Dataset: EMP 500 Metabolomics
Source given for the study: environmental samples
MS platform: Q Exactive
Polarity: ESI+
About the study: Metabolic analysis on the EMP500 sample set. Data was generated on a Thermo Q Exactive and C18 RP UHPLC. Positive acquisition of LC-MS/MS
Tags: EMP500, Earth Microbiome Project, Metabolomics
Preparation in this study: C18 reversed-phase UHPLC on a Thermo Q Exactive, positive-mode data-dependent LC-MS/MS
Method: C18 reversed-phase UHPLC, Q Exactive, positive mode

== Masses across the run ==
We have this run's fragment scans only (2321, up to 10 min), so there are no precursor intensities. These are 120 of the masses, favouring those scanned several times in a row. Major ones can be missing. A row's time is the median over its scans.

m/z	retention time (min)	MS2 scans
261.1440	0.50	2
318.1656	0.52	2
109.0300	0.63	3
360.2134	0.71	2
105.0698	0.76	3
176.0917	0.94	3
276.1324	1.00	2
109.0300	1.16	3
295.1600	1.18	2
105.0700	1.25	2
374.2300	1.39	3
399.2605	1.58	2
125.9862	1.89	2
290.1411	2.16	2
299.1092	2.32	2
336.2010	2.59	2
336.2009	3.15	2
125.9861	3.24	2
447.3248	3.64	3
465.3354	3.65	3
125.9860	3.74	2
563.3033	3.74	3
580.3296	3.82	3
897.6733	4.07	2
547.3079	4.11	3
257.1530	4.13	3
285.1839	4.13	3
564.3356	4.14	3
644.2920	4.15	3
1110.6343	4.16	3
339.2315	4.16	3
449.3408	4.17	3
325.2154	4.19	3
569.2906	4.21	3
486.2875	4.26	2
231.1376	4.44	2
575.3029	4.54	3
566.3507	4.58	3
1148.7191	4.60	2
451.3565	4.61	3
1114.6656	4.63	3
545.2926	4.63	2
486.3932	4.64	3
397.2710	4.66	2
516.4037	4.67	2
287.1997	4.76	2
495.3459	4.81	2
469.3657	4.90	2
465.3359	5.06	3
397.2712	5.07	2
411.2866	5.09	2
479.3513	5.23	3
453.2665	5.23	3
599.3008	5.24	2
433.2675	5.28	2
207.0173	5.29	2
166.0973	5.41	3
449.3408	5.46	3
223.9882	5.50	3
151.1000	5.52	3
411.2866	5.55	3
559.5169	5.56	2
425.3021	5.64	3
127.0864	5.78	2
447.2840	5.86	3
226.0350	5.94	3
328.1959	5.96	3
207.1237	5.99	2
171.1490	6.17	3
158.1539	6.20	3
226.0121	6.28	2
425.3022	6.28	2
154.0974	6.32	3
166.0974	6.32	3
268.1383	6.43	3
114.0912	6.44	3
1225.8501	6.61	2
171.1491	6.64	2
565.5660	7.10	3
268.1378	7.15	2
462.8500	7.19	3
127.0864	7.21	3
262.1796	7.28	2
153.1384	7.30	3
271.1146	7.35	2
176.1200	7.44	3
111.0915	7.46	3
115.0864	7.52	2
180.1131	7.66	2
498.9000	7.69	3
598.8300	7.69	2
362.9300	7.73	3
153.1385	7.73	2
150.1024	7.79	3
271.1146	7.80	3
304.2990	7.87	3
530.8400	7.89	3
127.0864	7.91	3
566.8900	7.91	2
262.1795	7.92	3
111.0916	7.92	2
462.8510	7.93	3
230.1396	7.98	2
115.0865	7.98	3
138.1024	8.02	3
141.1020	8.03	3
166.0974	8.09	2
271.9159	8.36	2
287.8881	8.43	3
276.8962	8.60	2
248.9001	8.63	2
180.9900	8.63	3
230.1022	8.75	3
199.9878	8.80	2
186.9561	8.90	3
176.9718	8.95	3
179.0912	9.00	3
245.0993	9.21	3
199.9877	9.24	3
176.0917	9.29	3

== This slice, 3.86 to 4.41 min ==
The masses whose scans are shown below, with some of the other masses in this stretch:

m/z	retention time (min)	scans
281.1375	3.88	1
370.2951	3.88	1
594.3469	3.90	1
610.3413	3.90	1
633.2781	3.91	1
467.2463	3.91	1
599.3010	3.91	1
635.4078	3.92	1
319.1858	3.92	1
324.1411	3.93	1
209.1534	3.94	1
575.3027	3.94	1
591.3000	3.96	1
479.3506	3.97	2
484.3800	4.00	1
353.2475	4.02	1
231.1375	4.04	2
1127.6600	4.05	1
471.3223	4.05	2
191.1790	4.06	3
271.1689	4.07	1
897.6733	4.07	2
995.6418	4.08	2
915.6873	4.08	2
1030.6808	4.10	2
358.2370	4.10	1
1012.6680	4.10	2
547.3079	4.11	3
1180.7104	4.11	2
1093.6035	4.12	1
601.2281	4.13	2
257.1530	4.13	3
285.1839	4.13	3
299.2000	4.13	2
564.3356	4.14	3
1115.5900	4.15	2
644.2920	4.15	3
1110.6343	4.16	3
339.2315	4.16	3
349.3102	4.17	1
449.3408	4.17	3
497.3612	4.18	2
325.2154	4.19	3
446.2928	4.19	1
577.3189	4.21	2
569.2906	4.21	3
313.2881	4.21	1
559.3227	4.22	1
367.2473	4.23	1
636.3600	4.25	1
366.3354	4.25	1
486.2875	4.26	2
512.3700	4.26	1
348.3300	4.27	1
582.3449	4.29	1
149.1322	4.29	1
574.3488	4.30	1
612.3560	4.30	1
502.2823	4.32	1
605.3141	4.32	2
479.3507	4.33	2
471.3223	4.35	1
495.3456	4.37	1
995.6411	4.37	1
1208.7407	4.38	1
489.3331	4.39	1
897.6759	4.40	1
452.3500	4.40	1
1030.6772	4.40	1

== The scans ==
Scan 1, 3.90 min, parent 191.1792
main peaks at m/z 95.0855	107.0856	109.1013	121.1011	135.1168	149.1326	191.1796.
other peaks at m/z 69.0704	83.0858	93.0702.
Composition C14H23+; not identified further. (p = 1.00).
Assigned peaks:
  69.0704 = C5H9+
  83.0858 = C6H11+
  93.0702 = C7H9+
  95.0855 = C7H11+
  107.0856 = C8H11+
  109.1013 = C8H13+
  121.1011 = C9H13+
  135.1168 = C10H15+
  149.1326 = C11H17+
  191.1796 = precursor

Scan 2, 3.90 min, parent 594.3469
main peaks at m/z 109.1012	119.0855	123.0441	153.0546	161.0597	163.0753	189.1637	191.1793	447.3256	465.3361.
By mass alone: 153.0546 C8H9O3+, 123.0441 C7H7O2+, 119.0855 C9H11+, 109.1012 C8H13+. Tentative formulas, best first: C32H54NO5P2+ 0.13.

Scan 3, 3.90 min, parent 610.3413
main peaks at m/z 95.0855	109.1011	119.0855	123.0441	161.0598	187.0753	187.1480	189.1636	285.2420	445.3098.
By mass alone: 123.0441 C7H7O2+, 119.0855 C9H11+, 109.1011 C8H13+, 95.0855 C7H11+. Tentative formulas, best first: C32H54NO6P2+ 0.35.

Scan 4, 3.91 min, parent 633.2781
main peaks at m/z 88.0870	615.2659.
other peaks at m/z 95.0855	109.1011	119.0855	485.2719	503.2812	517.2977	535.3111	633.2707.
By mass alone: 119.0855 C9H11+, 109.1011 C8H13+, 95.0855 C7H11+, 88.0870 C3H10N3+.

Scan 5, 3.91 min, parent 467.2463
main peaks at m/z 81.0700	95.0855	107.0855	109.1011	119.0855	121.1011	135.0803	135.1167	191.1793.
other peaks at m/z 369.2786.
Tentative formulas, best first: C25H39O6S+ 0.64; C21H39O11+ 0.18. Top candidate: [M+H]+ of C25H38O6S. If C25H39O6S+: fragment formulas: 369.2786 C25H37O2+, 191.1793 C14H23+, 135.1167 C10H15+, 135.0803 C9H11O+, 121.1011 C9H13+, 119.0855 C9H11+, 109.1011 C8H13+, 107.0855 C8H11+, 95.0855 C7H11+, 81.0700 C6H9+.

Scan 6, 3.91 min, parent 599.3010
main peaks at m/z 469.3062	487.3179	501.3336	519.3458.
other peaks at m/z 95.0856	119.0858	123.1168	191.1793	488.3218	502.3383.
Best ion formula, uncertain: C32H48NaO7S+. (p = 0.59).
Assigned peaks:
  95.0856 = C7H11+
  119.0858 = C9H11+
  123.1168 = C9H15+
  191.1793 = C14H23+
  487.3179 = C31H44NaO3+
  501.3336 = C32H46NaO3+
  519.3458 = C32H48NaO4+

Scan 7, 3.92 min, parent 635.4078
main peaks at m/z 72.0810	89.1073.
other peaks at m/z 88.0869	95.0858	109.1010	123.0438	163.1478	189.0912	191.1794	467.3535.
By mass alone: 89.1073 C4H13N2+, 88.0869 C3H10N3+, 72.0810 C4H10N+.

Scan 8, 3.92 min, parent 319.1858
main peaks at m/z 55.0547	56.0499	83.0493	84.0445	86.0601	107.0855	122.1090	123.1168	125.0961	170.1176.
C14H27N2O6+; most likely C14H23NO6 as [M+NH4]+. No structure assigned. This ion alone may not settle the call. (p = 0.84).
Assigned peaks:
  55.0547 = C4H7+
  56.0499 = C3H6N+
  83.0493 = C5H7O+
  84.0445 = C4H6NO+
  86.0601 = C4H8NO+
  107.0855 = C8H11+
  123.1168 = C9H15+
  125.0961 = C8H13O+
  170.1176 = C9H16NO2+

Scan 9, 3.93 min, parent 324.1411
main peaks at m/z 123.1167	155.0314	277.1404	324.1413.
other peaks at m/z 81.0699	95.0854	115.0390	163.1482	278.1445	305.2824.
Elutes with scan 8, and together they fit one molecule, C14H23NO6, as [M+NH4]+ there and [M+Na]+ here. The ion is then C14H23NNaO6+.
Assigned peaks:
  81.0699 = C6H9+
  95.0854 = C7H11+
  115.0390 = C5H7O3+
  123.1167 = C9H15+
  155.0314 = C5H8NaO4+
  163.1482 = C12H19+
  324.1413 = precursor

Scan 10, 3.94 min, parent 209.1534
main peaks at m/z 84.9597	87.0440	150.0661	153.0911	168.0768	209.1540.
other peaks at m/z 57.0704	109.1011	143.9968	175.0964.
Composition C13H21O2+; not identified further. A better scan would help confirm this.

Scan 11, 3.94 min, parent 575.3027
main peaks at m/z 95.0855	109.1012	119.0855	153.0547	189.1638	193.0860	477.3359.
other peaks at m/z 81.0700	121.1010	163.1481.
Tentative formulas, best first: C32H47O7S+ 0.59. Top candidate: [M+H]+ of C32H46O7S. If C32H47O7S+: assigned product ions: 477.3359 C32H45O3+, 193.0860 C11H13O3+, 189.1638 C14H21+, 163.1481 C12H19+, 153.0547 C8H9O3+, 121.1010 C9H13+, 119.0855 C9H11+, 109.1012 C8H13+, 95.0855 C7H11+, 81.0700 C6H9+.

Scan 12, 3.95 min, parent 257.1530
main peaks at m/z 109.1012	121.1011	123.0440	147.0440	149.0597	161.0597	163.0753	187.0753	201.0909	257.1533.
Composition C17H21O2+; not identified further. (p = 1.00).
Assigned peaks:
  109.1012 = C8H13+
  121.1011 = C9H13+
  123.0440 = C7H7O2+
  147.0440 = C9H7O2+
  149.0597 = C9H9O2+
  161.0597 = C10H9O2+
  163.0753 = C10H11O2+
  187.0753 = C12H11O2+
  201.0909 = C13H13O2+
  257.1533 = precursor

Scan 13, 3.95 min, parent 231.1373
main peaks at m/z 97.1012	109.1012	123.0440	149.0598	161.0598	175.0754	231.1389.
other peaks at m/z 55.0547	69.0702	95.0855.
Composition C15H19O2+; not identified further. (p = 1.00).
Assigned peaks:
  55.0547 = C4H7+
  69.0702 = C5H9+
  95.0855 = C7H11+
  97.1012 = C7H13+
  109.1012 = C8H13+
  123.0440 = C7H7O2+
  149.0598 = C9H9O2+
  161.0598 = C10H9O2+
  175.0754 = C11H11O2+
  231.1389 = precursor

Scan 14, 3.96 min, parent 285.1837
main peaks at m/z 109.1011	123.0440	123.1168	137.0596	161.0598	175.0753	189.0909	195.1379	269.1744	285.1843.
Composition C19H25O2+; not identified further. (p = 0.99).
Assigned peaks:
  109.1011 = C8H13+
  123.0440 = C7H7O2+
  123.1168 = C9H15+
  137.0596 = C8H9O2+
  161.0598 = C10H9O2+
  175.0753 = C11H11O2+
  189.0909 = C12H13O2+
  195.1379 = C12H19O2+
  285.1843 = precursor

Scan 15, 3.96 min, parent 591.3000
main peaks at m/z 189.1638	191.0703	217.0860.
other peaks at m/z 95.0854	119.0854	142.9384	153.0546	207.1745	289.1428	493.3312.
Tentative formulas, best first: C28H47O13+ 0.63; C32H49O6P2+ 0.15. Top candidate: [M+H]+ of C28H46O13. If C28H47O13+: assigned ions: 289.1428 C17H21O4+, 217.0860 C13H13O3+, 207.1745 C14H23O+, 191.0703 C11H11O3+, 189.1638 C14H21+, 153.0546 C8H9O3+, 119.0854 C9H11+, 95.0854 C7H11+.

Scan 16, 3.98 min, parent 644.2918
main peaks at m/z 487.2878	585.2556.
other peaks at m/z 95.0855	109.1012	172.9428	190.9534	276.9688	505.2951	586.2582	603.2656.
By mass alone: 109.1012 C8H13+, 95.0855 C7H11+.

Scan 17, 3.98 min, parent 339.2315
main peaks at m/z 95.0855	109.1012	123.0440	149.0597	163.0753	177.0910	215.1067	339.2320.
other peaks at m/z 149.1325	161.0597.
Best ion formula, uncertain: C23H31O2+. (p = 0.78).
Assigned peaks:
  95.0855 = C7H11+
  109.1012 = C8H13+
  123.0440 = C7H7O2+
  149.0597 = C9H9O2+
  149.1325 = C11H17+
  161.0597 = C10H9O2+
  163.0753 = C10H11O2+
  177.0910 = C11H13O2+
  215.1067 = C14H15O2+
  339.2320 = precursor

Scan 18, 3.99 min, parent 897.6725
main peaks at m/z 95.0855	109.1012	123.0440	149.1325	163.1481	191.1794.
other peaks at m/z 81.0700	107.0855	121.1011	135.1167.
By mass alone: 163.1481 C12H19+, 149.1325 C11H17+, 135.1167 C10H15+, 123.0440 C7H7O2+, 121.1011 C9H13+, 109.1012 C8H13+, 107.0855 C8H11+, 95.0855 C7H11+, 81.0700 C6H9+.

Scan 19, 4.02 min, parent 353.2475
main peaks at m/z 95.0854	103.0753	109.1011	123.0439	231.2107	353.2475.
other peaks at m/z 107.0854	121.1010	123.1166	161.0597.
Composition C24H33O2+; not identified further. (p = 0.99).
Assigned peaks:
  95.0854 = C7H11+
  103.0753 = C5H11O2+
  107.0854 = C8H11+
  109.1011 = C8H13+
  121.1010 = C9H13+
  123.0439 = C7H7O2+
  123.1166 = C9H15+
  161.0597 = C10H9O2+
  231.2107 = C17H27+
  353.2475 = precursor

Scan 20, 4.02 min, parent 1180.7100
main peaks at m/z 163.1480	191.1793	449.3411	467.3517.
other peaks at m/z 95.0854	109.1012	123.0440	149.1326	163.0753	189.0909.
Best ion formula, uncertain: C68H98N3O14+. This ion alone may not settle the call. (p = 0.62).
Assigned peaks:
  95.0854 = C7H11+
  109.1012 = C8H13+
  123.0440 = C7H7O2+
  149.1326 = C11H17+
  163.0753 = C10H11O2+
  163.1480 = C12H19+
  189.0909 = C12H13O2+
  191.1793 = C14H23+
  449.3411 = C31H45O2+
  467.3517 = C31H47O3+

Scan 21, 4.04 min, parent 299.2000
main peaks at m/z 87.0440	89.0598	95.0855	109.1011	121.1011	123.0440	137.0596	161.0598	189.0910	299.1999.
Composition C20H27O2+; not identified further. (p = 1.00).
Assigned peaks:
  87.0440 = C4H7O2+
  95.0855 = C7H11+
  109.1011 = C8H13+
  121.1011 = C9H13+
  123.0440 = C7H7O2+
  137.0596 = C8H9O2+
  161.0598 = C10H9O2+
  189.0910 = C12H13O2+
  299.1999 = precursor

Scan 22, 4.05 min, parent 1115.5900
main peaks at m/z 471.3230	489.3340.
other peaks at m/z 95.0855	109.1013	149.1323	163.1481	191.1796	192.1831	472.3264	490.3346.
C62H92NaO12S2+; most likely C31H46O6S as [2M+Na]+. No structure assigned. This ion alone may not settle the call. (p = 0.91).
Assigned peaks:
  163.1481 = C12H19+
  191.1796 = C14H23+
  471.3230 = C31H44NaO2+

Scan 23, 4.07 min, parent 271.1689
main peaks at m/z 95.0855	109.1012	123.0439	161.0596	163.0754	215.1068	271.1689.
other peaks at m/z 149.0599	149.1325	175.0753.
Composition C18H23O2+; not identified further. (p = 1.00).
Assigned peaks:
  95.0855 = C7H11+
  109.1012 = C8H13+
  123.0439 = C7H7O2+
  149.0599 = C9H9O2+
  149.1325 = C11H17+
  161.0596 = C10H9O2+
  163.0754 = C10H11O2+
  175.0753 = C11H11O2+
  215.1068 = C14H15O2+
  271.1689 = precursor
Structure candidates, most likely first:
  4-hydroxy-17beta-estradiol, CC12CCC3c4ccc(O)c(O)c4CCC3C1CCC2O as [M+H-H2O]+, p=17%
  2-hydroxy-17beta-estradiol, CC12CCC3c4cc(O)c(O)cc4CCC3C1CCC2O as [M+H-H2O]+, p=4%
  CC1(C)CCC2=C1CCC1c3ccc(O)cc3OCC21 as [M+H]+, p=4%
  C=Cc1cc(O)c2c(c1)OC(C)(C)C1CCC(C)=CC21 as [M+H]+, p=3%
  other, p=72%

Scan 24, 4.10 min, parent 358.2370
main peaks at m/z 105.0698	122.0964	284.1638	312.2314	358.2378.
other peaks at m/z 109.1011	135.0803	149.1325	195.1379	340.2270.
C22H32NO3+; most likely C22H31NO3 as [M+H]+. No structure assigned. (p = 0.92).
Assigned peaks:
  105.0698 = C8H9+
  109.1011 = C8H13+
  122.0964 = C8H12N+
  135.0803 = C9H11O+
  149.1325 = C11H17+
  195.1379 = C12H19O2+
  284.1638 = C18H22NO2+
  312.2314 = C21H30NO+
  340.2270 = C22H30NO2+
  358.2378 = precursor

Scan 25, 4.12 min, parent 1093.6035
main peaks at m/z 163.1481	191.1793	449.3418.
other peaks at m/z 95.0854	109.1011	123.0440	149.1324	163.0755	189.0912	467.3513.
Best ion formula, uncertain: C62H93O12S2+. This ion alone may not settle the call. (p = 0.60).
Assigned peaks:
  95.0854 = C7H11+
  109.1011 = C8H13+
  123.0440 = C7H7O2+
  149.1324 = C11H17+
  163.0755 = C10H11O2+
  163.1481 = C12H19+
  189.0912 = C12H13O2+
  191.1793 = C14H23+
  449.3418 = C31H45O2+
  467.3513 = C31H47O3+

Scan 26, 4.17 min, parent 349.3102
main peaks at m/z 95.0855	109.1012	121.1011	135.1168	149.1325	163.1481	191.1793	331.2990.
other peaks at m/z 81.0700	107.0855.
Composition C23H41O2+; not identified further. (p = 0.99).
Assigned peaks:
  81.0700 = C6H9+
  95.0855 = C7H11+
  107.0855 = C8H11+
  109.1012 = C8H13+
  121.1011 = C9H13+
  135.1168 = C10H15+
  149.1325 = C11H17+
  163.1481 = C12H19+
  191.1793 = C14H23+
  331.2990 = C23H39O+

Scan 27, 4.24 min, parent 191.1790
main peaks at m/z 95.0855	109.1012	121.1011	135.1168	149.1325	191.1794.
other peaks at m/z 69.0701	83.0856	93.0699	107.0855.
Composition C14H23+; not identified further. (p = 1.00).
Assigned peaks:
  69.0701 = C5H9+
  83.0856 = C6H11+
  93.0699 = C7H9+
  95.0855 = C7H11+
  107.0855 = C8H11+
  109.1012 = C8H13+
  121.1011 = C9H13+
  135.1168 = C10H15+
  149.1325 = C11H17+
  191.1794 = precursor

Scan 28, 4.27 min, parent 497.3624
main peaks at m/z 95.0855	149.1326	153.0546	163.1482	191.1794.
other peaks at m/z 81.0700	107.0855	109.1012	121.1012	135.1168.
Composition C32H49O4+; not identified further. (p = 0.99).
Assigned peaks:
  81.0700 = C6H9+
  95.0855 = C7H11+
  107.0855 = C8H11+
  109.1012 = C8H13+
  121.1012 = C9H13+
  135.1168 = C10H15+
  149.1326 = C11H17+
  153.0546 = C8H9O3+
  163.1482 = C12H19+
  191.1794 = C14H23+

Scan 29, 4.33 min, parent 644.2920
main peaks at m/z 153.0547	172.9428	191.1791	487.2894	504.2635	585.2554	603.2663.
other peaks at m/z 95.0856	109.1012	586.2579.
By mass alone: 153.0547 C8H9O3+, 109.1012 C8H13+, 95.0856 C7H11+.

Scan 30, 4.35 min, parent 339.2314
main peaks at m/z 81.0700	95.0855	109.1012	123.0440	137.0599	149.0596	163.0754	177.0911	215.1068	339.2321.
Best ion formula, uncertain: C23H31O2+. (p = 0.78).
Assigned peaks:
  81.0700 = C6H9+
  95.0855 = C7H11+
  109.1012 = C8H13+
  123.0440 = C7H7O2+
  137.0599 = C8H9O2+
  149.0596 = C9H9O2+
  163.0754 = C10H11O2+
  177.0911 = C11H13O2+
  215.1068 = C14H15O2+
  339.2321 = precursor

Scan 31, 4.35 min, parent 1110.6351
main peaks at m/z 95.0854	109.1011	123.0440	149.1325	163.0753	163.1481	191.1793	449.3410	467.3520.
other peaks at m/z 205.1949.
This mass peaks at the same time as that of scan 22, and the two masses fit one molecule, C31H46O6S, as [2M+Na]+ there and [2M+NH4]+ here. That would make the ion C62H96NO12S2+.
Assigned peaks:
  95.0854 = C7H11+
  109.1011 = C8H13+
  123.0440 = C7H7O2+
  149.1325 = C11H17+
  163.0753 = C10H11O2+
  163.1481 = C12H19+
  191.1793 = C14H23+
  205.1949 = C15H25+
  449.3410 = C31H45O2+
  467.3520 = C31H47O3+

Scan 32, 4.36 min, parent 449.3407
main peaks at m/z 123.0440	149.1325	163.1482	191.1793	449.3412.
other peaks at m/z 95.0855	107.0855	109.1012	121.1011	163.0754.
Best ion formula, uncertain: C31H45O2+. (p = 0.89).
Assigned peaks:
  95.0855 = C7H11+
  107.0855 = C8H11+
  109.1012 = C8H13+
  121.1011 = C9H13+
  123.0440 = C7H7O2+
  149.1325 = C11H17+
  163.0754 = C10H11O2+
  163.1482 = C12H19+
  191.1793 = C14H23+
  449.3412 = precursor

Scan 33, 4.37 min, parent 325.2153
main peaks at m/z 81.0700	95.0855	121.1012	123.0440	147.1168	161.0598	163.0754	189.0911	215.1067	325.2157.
Best ion formula, uncertain: C22H29O2+. (p = 0.79).
Assigned peaks:
  81.0700 = C6H9+
  95.0855 = C7H11+
  121.1012 = C9H13+
  123.0440 = C7H7O2+
  147.1168 = C11H15+
  161.0598 = C10H9O2+
  163.0754 = C10H11O2+
  189.0911 = C12H13O2+
  215.1067 = C14H15O2+
  325.2157 = precursor

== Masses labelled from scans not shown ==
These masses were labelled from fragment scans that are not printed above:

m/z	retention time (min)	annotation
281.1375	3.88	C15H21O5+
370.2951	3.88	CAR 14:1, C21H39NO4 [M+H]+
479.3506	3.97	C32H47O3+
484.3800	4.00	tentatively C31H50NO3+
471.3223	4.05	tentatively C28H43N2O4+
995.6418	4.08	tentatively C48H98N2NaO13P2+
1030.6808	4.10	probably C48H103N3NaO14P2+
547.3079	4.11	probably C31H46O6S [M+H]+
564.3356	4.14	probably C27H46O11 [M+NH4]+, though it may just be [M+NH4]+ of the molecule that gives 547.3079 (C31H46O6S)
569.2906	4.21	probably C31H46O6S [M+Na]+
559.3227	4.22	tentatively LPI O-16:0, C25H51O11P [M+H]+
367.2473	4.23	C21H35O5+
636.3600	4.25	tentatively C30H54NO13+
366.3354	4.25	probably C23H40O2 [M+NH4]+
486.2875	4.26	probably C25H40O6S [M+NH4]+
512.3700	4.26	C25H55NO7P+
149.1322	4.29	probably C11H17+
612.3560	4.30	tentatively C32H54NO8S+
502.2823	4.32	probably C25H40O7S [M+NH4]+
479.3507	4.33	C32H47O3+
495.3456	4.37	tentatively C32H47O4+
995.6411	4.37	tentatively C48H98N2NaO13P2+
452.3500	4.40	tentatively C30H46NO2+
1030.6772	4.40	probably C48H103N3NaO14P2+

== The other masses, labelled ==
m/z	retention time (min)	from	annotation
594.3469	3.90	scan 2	unknown
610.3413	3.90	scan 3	unknown
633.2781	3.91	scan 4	unknown
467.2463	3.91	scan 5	unknown
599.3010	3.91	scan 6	tentatively C32H48NaO7S+
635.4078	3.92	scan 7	unknown
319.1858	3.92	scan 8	probably C14H23NO6 [M+NH4]+
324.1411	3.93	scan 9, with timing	probably [M+Na]+ of the molecule that gives 319.1858 (C14H23NO6)
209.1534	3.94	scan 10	probably C13H21O2+
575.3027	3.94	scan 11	unknown
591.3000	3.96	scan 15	unknown
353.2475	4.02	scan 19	C24H33O2+
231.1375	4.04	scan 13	C15H19O2+
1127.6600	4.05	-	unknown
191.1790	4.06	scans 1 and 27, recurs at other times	C14H23+ (perhaps background, or a peak's tail)
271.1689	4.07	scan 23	C18H23O2+
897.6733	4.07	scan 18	unknown
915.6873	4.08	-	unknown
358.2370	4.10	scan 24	probably C22H31NO3 [M+H]+
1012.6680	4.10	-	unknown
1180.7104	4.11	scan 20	tentatively C68H98N3O14+
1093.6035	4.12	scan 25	tentatively C62H93O12S2+
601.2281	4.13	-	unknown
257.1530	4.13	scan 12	C17H21O2+
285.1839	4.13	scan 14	C19H25O2+
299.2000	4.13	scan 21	C20H27O2+
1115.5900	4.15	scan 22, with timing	probably [2M+Na]+ of the molecule that gives 569.2906 (C31H46O6S)
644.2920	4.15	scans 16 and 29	unknown
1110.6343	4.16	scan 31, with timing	probably [2M+NH4]+ of the molecule that gives 547.3079 (C31H46O6S)
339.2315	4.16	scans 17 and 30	tentatively C23H31O2+
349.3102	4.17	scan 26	C23H41O2+
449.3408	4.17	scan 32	tentatively C31H45O2+
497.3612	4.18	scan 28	C32H49O4+
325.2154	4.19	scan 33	tentatively C22H29O2+
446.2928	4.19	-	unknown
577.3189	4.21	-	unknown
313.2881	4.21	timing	probably [M+H-2H2O]+ of the molecule that gives 366.3354 (C23H40O2)
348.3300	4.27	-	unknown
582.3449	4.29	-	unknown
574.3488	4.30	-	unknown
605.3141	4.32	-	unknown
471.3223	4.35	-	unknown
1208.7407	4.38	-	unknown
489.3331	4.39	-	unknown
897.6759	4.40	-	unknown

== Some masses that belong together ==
- At 3.92 min, 2 masses probably come from one molecule, C14H23NO6: 319.1858 [M+NH4]+ and 324.1411 [M+Na]+.
- At 4.11 min, 2 masses probably come from one molecule, C31H46O6S: 547.3079 [M+H]+ and 1110.6343 [2M+NH4]+.
- At 4.21 min, 2 masses probably come from one molecule, C31H46O6S: 569.2906 [M+Na]+ and 1115.5900 [2M+Na]+.
- At 4.25 min, 2 masses probably come from one molecule, C23H40O2: 366.3354 [M+NH4]+ and 313.2881 [M+H-2H2O]+.